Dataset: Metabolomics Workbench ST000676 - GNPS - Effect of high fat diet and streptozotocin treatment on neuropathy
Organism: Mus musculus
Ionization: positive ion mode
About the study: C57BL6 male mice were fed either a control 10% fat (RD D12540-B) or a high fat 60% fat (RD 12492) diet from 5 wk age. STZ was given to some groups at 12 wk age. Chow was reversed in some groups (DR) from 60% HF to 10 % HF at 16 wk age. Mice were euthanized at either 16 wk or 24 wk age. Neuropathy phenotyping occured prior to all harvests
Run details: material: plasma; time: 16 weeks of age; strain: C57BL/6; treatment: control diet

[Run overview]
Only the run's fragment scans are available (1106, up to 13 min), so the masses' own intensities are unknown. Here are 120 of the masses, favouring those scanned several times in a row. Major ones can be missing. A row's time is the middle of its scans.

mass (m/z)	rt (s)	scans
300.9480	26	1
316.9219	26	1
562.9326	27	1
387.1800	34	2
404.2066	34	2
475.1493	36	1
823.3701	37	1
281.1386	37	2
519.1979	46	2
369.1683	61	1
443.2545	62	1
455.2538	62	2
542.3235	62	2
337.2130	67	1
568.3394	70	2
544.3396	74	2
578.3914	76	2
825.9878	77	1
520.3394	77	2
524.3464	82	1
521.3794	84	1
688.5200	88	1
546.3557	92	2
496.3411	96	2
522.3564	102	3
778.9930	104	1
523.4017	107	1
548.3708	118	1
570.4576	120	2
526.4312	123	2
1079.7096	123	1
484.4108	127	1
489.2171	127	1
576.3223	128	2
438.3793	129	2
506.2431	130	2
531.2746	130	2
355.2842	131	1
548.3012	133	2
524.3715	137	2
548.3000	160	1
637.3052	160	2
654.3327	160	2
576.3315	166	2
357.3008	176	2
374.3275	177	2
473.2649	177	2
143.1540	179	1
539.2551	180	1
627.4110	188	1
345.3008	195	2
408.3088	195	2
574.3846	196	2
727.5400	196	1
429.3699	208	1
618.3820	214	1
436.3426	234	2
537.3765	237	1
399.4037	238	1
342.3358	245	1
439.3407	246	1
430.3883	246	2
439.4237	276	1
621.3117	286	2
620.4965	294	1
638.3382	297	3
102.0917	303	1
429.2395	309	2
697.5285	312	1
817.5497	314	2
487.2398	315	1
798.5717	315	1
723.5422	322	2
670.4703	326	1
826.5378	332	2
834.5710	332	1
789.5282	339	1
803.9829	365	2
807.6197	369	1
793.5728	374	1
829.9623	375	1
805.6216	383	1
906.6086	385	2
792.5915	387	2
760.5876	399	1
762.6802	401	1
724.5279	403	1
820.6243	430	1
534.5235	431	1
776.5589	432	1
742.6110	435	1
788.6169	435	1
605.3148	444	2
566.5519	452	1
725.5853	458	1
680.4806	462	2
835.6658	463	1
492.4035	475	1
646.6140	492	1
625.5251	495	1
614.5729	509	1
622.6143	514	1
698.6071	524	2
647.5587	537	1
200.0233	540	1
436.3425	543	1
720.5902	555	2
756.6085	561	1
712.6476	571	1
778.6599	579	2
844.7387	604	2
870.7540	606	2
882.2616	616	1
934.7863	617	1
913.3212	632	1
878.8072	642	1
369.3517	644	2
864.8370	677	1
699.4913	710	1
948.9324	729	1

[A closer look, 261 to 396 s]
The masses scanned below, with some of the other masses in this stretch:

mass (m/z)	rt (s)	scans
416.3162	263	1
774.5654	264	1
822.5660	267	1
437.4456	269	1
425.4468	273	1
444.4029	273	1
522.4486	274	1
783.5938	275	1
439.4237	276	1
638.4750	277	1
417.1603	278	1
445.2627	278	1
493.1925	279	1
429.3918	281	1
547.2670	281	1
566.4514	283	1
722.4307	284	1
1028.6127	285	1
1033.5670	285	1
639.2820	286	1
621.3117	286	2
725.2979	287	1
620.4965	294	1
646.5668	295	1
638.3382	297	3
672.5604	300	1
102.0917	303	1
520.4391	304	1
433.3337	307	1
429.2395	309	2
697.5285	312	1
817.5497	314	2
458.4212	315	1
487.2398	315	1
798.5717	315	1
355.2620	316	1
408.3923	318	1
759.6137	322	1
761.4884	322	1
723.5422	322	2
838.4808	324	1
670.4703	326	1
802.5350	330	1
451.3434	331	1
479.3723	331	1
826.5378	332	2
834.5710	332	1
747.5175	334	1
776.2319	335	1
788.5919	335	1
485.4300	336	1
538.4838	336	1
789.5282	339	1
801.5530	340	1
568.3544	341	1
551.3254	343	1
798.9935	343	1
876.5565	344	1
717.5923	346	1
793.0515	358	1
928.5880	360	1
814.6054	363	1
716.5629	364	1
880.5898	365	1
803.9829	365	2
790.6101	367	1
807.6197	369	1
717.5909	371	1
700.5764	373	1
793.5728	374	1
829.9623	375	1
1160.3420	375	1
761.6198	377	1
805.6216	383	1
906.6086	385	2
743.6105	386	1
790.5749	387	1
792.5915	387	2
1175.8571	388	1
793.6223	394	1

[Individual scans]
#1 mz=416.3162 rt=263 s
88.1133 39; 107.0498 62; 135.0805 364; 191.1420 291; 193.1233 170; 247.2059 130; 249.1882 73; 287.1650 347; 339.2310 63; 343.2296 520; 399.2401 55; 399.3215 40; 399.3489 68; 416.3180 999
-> The ion is C26H42NO3+.
Candidates for C26H38O3 [M+NH4]+, with the chance of each:
  CC(C)(C)c1ccc(OCCCOCCCOc2ccc(C(C)(C)C)cc2)cc1 (in silico) (11%)
  other (89%)
Peak formulas, by exact mass:
  107.0498: C7H7O+
  135.0805: C9H11O+
  191.1420: C13H19O+
  193.1233: C12H17O2+
  247.2059: C17H27O+ (loss of C9H15NO2)
  287.1650: C18H23O3+ (loss of C8H19N)
  339.2310: C23H31O2+
  416.3180: precursor

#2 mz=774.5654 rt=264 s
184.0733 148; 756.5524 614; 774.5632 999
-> Tentatively the lipid PS O-36:2 (C42H80NO9P, [M+H]+).
Peak formulas, by exact mass:
  184.0733: C5H15NO4P+
  756.5524: C42H79NO8P+ (loss of H2O)
  774.5632: precursor

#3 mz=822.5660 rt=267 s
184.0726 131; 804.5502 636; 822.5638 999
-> Likely the lipid PC 38:6;O (C46H80NO9P, [M+H]+).
Peak formulas, by exact mass:
  184.0726: C5H15NO4P+
  804.5502: C46H79NO8P+ (loss of H2O)
  822.5638: precursor

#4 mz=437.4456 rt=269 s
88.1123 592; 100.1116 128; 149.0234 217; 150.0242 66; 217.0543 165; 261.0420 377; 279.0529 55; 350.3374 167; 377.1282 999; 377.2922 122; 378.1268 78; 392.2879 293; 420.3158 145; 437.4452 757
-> Fragments with one fitting formula: 100.1116 C6H14N+, 88.1123 C5H14N+. Formula: undetermined. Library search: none.

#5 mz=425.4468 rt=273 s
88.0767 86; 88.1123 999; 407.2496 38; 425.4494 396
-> Fragments with one fitting formula: 88.1123 C5H14N+. Tentative formulas, best first: C27H57N2O+, score 0.29. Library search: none.

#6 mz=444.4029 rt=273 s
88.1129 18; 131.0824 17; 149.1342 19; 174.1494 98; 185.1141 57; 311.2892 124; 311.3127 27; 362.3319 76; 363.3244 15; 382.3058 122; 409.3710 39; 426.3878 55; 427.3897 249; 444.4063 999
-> Tentative composition C26H54NO4+. This scan alone may not settle the call.

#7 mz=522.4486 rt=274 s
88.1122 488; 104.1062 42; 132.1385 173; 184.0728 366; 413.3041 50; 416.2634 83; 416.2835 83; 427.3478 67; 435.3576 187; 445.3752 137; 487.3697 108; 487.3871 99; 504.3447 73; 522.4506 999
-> Fragments with one fitting formula: 132.1385 C7H18NO+, 104.1062 C5H14NO+, 88.1122 C5H14N+. Formula: undetermined. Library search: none.

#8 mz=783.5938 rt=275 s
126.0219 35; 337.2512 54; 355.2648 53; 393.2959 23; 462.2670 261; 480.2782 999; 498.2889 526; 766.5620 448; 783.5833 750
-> C44H83N2O7S+; most likely C44H79NO7S as [M+NH4]+. No structure assigned.
Candidates for C44H79NO7S [M+NH4]+, with the chance of each:
  CCCCCCCCC=CCCCCCCCCOC1CCC2(C)C(C1)CC(O)C1C2CC(O)C2(C)C(C(C)CCC(=O)NCCS(=O)(=O)O)CCC12 (in silico) (18%)
  other (82%)
Peak formulas, by exact mass:
  498.2889: C26H44NO6S+
  766.5620: C44H80NO7S+ (loss of NH3)
  783.5833: precursor

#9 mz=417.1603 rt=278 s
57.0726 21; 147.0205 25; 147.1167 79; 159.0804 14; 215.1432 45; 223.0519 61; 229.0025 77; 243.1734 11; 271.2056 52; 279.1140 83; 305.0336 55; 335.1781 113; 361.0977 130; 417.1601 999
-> [M+H]+ of C19H30O6P2, probably CC(C)(C)c1ccc(OP2OCC3(COP(O)OC3)CO2)c(C(C)(C)C)c1.
Candidates for C19H30O6P2 [M+H]+, with the chance of each:
  CC(C)(C)c1ccc(OP2OCC3(COP(O)OC3)CO2)c(C(C)(C)C)c1 (79%)
  other (21%)
Peak formulas, by exact mass:
  147.0205: C5H8O3P+
  147.1167: C11H15+
  159.0804: C11H11O+
  215.1432: C15H19O+
  223.0519: C11H12O3P+ (loss of C8H19O3P)
  229.0025: C5H11O6P2+ (loss of C14H20)
  243.1734: C17H23O+ (loss of C2H8O5P2)
  279.1140: C15H20O3P+ (loss of C4H11O3P)
  305.0336: C11H15O6P2+ (loss of C8H16)
  335.1781: C19H28O3P+ (loss of H3O3P)
  361.0977: C15H23O6P2+ (loss of C4H8)
  417.1601: precursor

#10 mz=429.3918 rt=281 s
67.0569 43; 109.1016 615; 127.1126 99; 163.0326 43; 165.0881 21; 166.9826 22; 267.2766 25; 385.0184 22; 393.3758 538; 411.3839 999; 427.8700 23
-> Fragments with one fitting formula: 127.1126 C8H15O+, 109.1016 C8H13+. Formula: undetermined. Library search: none.

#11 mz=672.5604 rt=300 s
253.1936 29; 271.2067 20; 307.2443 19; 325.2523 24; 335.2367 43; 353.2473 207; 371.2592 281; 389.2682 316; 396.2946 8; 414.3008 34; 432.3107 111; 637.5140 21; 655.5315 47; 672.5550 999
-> Mass differences fit NH3 to 655.5315. Tentative formulas, best first: C42H74NO5+, score 0.40. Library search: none.

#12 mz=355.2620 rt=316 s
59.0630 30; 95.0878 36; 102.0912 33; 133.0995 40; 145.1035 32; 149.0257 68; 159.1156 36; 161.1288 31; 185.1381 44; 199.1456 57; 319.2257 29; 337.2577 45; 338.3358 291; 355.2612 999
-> Formula: undetermined. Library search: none.

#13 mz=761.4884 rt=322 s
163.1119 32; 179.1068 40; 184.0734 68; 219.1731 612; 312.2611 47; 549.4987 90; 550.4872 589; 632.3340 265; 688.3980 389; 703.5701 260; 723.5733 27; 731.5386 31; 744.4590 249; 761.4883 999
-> Mass differences fit NH3 to 744.4590. Fragments with one fitting formula: 163.1119 C11H15O+. Formula: undetermined. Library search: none.

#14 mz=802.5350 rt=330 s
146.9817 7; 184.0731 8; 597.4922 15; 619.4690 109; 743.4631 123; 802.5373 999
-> Likely the lipid PC 36:5 (C44H78NO8P, [M+Na]+).
Peak formulas, by exact mass:
  146.9817: C2H5NaO4P+
  743.4631: C41H69NaO8P+ (loss of C3H9N)
  802.5373: precursor

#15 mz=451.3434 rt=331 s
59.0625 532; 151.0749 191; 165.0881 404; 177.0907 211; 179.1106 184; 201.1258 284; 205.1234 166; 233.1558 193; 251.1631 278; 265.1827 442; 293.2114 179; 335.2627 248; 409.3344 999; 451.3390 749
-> Mass differences fit C2H2O to 409.3344. Formula: undetermined. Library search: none.

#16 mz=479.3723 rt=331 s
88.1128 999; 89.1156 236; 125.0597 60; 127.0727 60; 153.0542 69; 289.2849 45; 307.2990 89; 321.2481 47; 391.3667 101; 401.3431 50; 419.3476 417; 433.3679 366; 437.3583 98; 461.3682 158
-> Mass differences fit CH2O2 to 433.3679. Fragments with one fitting formula: 88.1128 C5H14N+. Formula: undetermined. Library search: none.

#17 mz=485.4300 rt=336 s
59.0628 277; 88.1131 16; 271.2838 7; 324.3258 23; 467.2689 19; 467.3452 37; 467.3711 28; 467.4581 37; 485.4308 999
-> Tentative composition C28H57N2O4+. This ion alone may not settle the call.

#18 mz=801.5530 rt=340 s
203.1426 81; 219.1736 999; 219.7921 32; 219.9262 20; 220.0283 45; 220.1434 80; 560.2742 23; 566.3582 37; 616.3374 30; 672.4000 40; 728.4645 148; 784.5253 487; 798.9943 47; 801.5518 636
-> [M+NH4]+ of C48H69N3O6; best candidate, uncertain: Irganox 3114, CC(C)(C)c1cc(Cn2c(=O)n(Cc3cc(C(C)(C)C)c(O)c(C(C)(C)C)c3)c(=O)n(Cc3cc(C(C)(C)C)c(O)c(C(C)(C)C)c3)c2=O)cc(C(C)(C)C)c1O.
Candidates for C48H69N3O6 [M+NH4]+, with the chance of each:
  Irganox 3114, CC(C)(C)c1cc(Cn2c(=O)n(Cc3cc(C(C)(C)C)c(O)c(C(C)(C)C)c3)c(=O)n(Cc3cc(C(C)(C)C)c(O)c(C(C)(C)C)c3)c2=O)cc(C(C)(C)C)c1O (66%)
  other (34%)
Peak formulas, by exact mass:
  203.1426: C14H19O+
  219.1736: C15H23O+
  220.1434: C12H18N3O+
  672.4000: C40H54N3O6+ (loss of C8H19N)
  728.4645: C44H62N3O6+ (loss of C4H11N)
  784.5253: C48H70N3O6+ (loss of NH3)
  801.5518: precursor

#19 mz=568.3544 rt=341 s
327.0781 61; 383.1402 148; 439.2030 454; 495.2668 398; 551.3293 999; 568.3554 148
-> C34H51NO4P+; most likely C34H47O4P as [M+NH4]+. No structure assigned.
Candidates for C34H47O4P [M+NH4]+, with the chance of each:
  bis(2,4-ditert-butylphenyl) phenyl phosphate, CC(C)(C)c1ccc(OP(=O)(Oc2ccccc2)Oc2ccc(C(C)(C)C)cc2C(C)(C)C)c(C(C)(C)C)c1 (22%)
  CC(C)(C)c1ccc(OP(=O)(Oc2ccc(C(C)(C)C)cc2)Oc2ccc(C(C)(C)C)cc2C(C)(C)C)cc1 (in silico) (12%)
  other (66%)
Peak formulas, by exact mass:
  327.0781: C18H16O4P+
  383.1402: C22H24O4P+ (loss of C12H27N)
  439.2030: C26H32O4P+ (loss of C8H19N)
  495.2668: C30H40O4P+ (loss of C4H11N)
  551.3293: C34H48O4P+ (loss of NH3)
  568.3554: precursor

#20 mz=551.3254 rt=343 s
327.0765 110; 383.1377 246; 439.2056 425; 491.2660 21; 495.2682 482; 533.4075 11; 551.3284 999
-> Appears at about the same time as scan 19, and the two masses fit one molecule, C34H47O4P, as [M+NH4]+ there and [M+H]+ here. [M+H]+ of C34H47O4P; best candidate, uncertain: bis(2,4-ditert-butylphenyl) phenyl phosphate, CC(C)(C)c1ccc(OP(=O)(Oc2ccccc2)Oc2ccc(C(C)(C)C)cc2C(C)(C)C)c(C(C)(C)C)c1.
Candidates for C34H47O4P [M+H]+, with the chance of each:
  bis(2,4-ditert-butylphenyl) phenyl phosphate, CC(C)(C)c1ccc(OP(=O)(Oc2ccccc2)Oc2ccc(C(C)(C)C)cc2C(C)(C)C)c(C(C)(C)C)c1 (66%)
  other (34%)
Peak formulas, by exact mass:
  327.0765: C18H16O4P+
  439.2056: C26H32O4P+ (loss of C8H16)
  495.2682: C30H40O4P+ (loss of C4H8)
  551.3284: precursor

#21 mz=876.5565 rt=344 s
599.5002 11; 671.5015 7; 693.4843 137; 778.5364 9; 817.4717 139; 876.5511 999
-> The ion is C50H80NNaO8P+.

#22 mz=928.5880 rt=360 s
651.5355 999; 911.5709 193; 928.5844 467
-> Tentatively the lipid PI 40:6 (C49H83O13P, [M+NH4]+).

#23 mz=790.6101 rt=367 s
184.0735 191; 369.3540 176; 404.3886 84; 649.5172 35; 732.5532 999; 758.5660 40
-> Tentative composition C47H85NO6P+. This ion alone may not settle the call.

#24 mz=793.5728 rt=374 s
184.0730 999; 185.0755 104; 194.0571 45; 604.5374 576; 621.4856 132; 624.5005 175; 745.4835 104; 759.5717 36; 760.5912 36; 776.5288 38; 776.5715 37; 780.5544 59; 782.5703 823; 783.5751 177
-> Tentative composition C41H82N2O10P+. This ion alone may not settle the call.
Peak formulas, by exact mass:
  184.0730: C5H15NO4P+
  194.0571: C6H13NO4P+
  621.4856: C34H70O7P+ (loss of C7H12N2O3)
  624.5005: C40H66NO4+

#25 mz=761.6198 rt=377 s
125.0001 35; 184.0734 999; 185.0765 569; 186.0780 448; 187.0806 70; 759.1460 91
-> The ion is C43H87NO7P+. The selected precursor is its M+1 isotope peak.

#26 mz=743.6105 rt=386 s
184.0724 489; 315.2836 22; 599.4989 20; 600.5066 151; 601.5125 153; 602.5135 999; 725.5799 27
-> Likely the lipid SM 37:2;O2 (C42H83N2O6P, [M+H]+). This scan alone may not settle the call.
Peak formulas, by exact mass:
  184.0724: C5H15NO4P+

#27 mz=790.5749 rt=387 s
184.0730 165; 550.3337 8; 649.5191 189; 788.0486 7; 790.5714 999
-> Likely the lipid PC O-38:7 (C46H80NO7P, [M+H]+).
Peak formulas, by exact mass:
  184.0730: C5H15NO4P+
  790.5714: precursor

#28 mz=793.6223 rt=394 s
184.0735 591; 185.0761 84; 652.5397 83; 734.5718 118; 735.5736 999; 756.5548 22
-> Tentative composition C46H86N2O6P+.

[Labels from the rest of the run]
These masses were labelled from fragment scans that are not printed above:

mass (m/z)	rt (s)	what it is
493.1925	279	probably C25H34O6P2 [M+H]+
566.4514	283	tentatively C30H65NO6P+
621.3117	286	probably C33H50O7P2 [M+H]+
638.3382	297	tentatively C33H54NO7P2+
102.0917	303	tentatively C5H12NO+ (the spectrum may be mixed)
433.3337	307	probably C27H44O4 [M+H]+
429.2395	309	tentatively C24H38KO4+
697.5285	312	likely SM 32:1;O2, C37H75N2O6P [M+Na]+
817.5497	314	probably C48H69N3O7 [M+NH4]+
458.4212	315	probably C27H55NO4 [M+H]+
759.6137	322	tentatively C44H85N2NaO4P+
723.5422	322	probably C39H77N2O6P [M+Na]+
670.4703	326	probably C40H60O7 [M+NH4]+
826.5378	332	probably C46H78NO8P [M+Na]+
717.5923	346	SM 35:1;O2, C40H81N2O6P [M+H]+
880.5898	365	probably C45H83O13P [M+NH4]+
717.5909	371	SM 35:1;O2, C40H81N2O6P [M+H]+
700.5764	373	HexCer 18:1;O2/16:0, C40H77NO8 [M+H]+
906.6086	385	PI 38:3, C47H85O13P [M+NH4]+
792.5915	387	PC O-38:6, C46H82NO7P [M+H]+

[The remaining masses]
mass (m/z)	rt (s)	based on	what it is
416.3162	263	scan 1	C26H42NO3+
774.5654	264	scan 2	tentatively PS O-36:2, C42H80NO9P [M+H]+
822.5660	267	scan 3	likely PC 38:6;O, C46H80NO9P [M+H]+
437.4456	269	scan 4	unassigned
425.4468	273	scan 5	unassigned
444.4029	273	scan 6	tentatively C26H54NO4+
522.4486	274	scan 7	unassigned
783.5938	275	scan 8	probably C44H79NO7S [M+NH4]+
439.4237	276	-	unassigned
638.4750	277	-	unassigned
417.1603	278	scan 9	likely CC(C)(C)c1ccc(OP2OCC3(COP(O)OC3)CO2)c(C(C)(C)C)c1, C19H30O6P2 [M+H]+, usually a lab contaminant
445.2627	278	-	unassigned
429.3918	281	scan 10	unassigned
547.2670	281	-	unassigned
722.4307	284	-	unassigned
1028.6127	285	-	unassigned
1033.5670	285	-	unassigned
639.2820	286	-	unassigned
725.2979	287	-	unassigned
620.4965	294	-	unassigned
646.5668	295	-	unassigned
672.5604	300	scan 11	unassigned
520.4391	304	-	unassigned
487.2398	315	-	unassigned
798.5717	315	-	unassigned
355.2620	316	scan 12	unassigned
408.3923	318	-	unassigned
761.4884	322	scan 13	unassigned
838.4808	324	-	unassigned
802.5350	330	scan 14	likely PC 36:5, C44H78NO8P [M+Na]+
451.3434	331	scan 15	unassigned
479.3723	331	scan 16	unassigned
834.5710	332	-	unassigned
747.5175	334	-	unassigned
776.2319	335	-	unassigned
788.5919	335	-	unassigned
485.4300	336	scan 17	tentatively C28H57N2O4+
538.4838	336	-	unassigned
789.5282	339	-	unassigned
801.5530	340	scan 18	tentatively Irganox 3114, C48H69N3O6 [M+NH4]+, usually a lab contaminant
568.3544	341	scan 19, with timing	probably [M+NH4]+ of the molecule that gives 551.3254 (tentatively bis(2,4-ditert-butylphenyl) phenyl phosphate), usually a lab contaminant
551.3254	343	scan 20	tentatively bis(2,4-ditert-butylphenyl) phenyl phosphate, C34H47O4P [M+H]+, usually a lab contaminant
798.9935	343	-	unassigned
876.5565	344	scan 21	probably C50H80NNaO8P+
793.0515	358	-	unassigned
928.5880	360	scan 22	tentatively PI 40:6, C49H83O13P [M+NH4]+
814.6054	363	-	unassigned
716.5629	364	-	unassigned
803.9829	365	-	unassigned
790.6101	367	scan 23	tentatively C47H85NO6P+
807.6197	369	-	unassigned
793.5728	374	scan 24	tentatively C41H82N2O10P+
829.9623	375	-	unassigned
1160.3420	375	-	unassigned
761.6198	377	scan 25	perhaps an isotope peak of C43H87NO7P+
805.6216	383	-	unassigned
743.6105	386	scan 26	likely SM 37:2;O2, C42H83N2O6P [M+H]+
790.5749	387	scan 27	likely PC O-38:7, C46H80NO7P [M+H]+
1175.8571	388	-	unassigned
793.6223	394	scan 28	tentatively C46H86N2O6P+

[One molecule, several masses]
- At 343 s, 2 masses probably come from one molecule, tentatively bis(2,4-ditert-butylphenyl) phenyl phosphate (C34H47O4P), usually a lab contaminant: 551.3254 [M+H]+ and 568.3544 [M+NH4]+.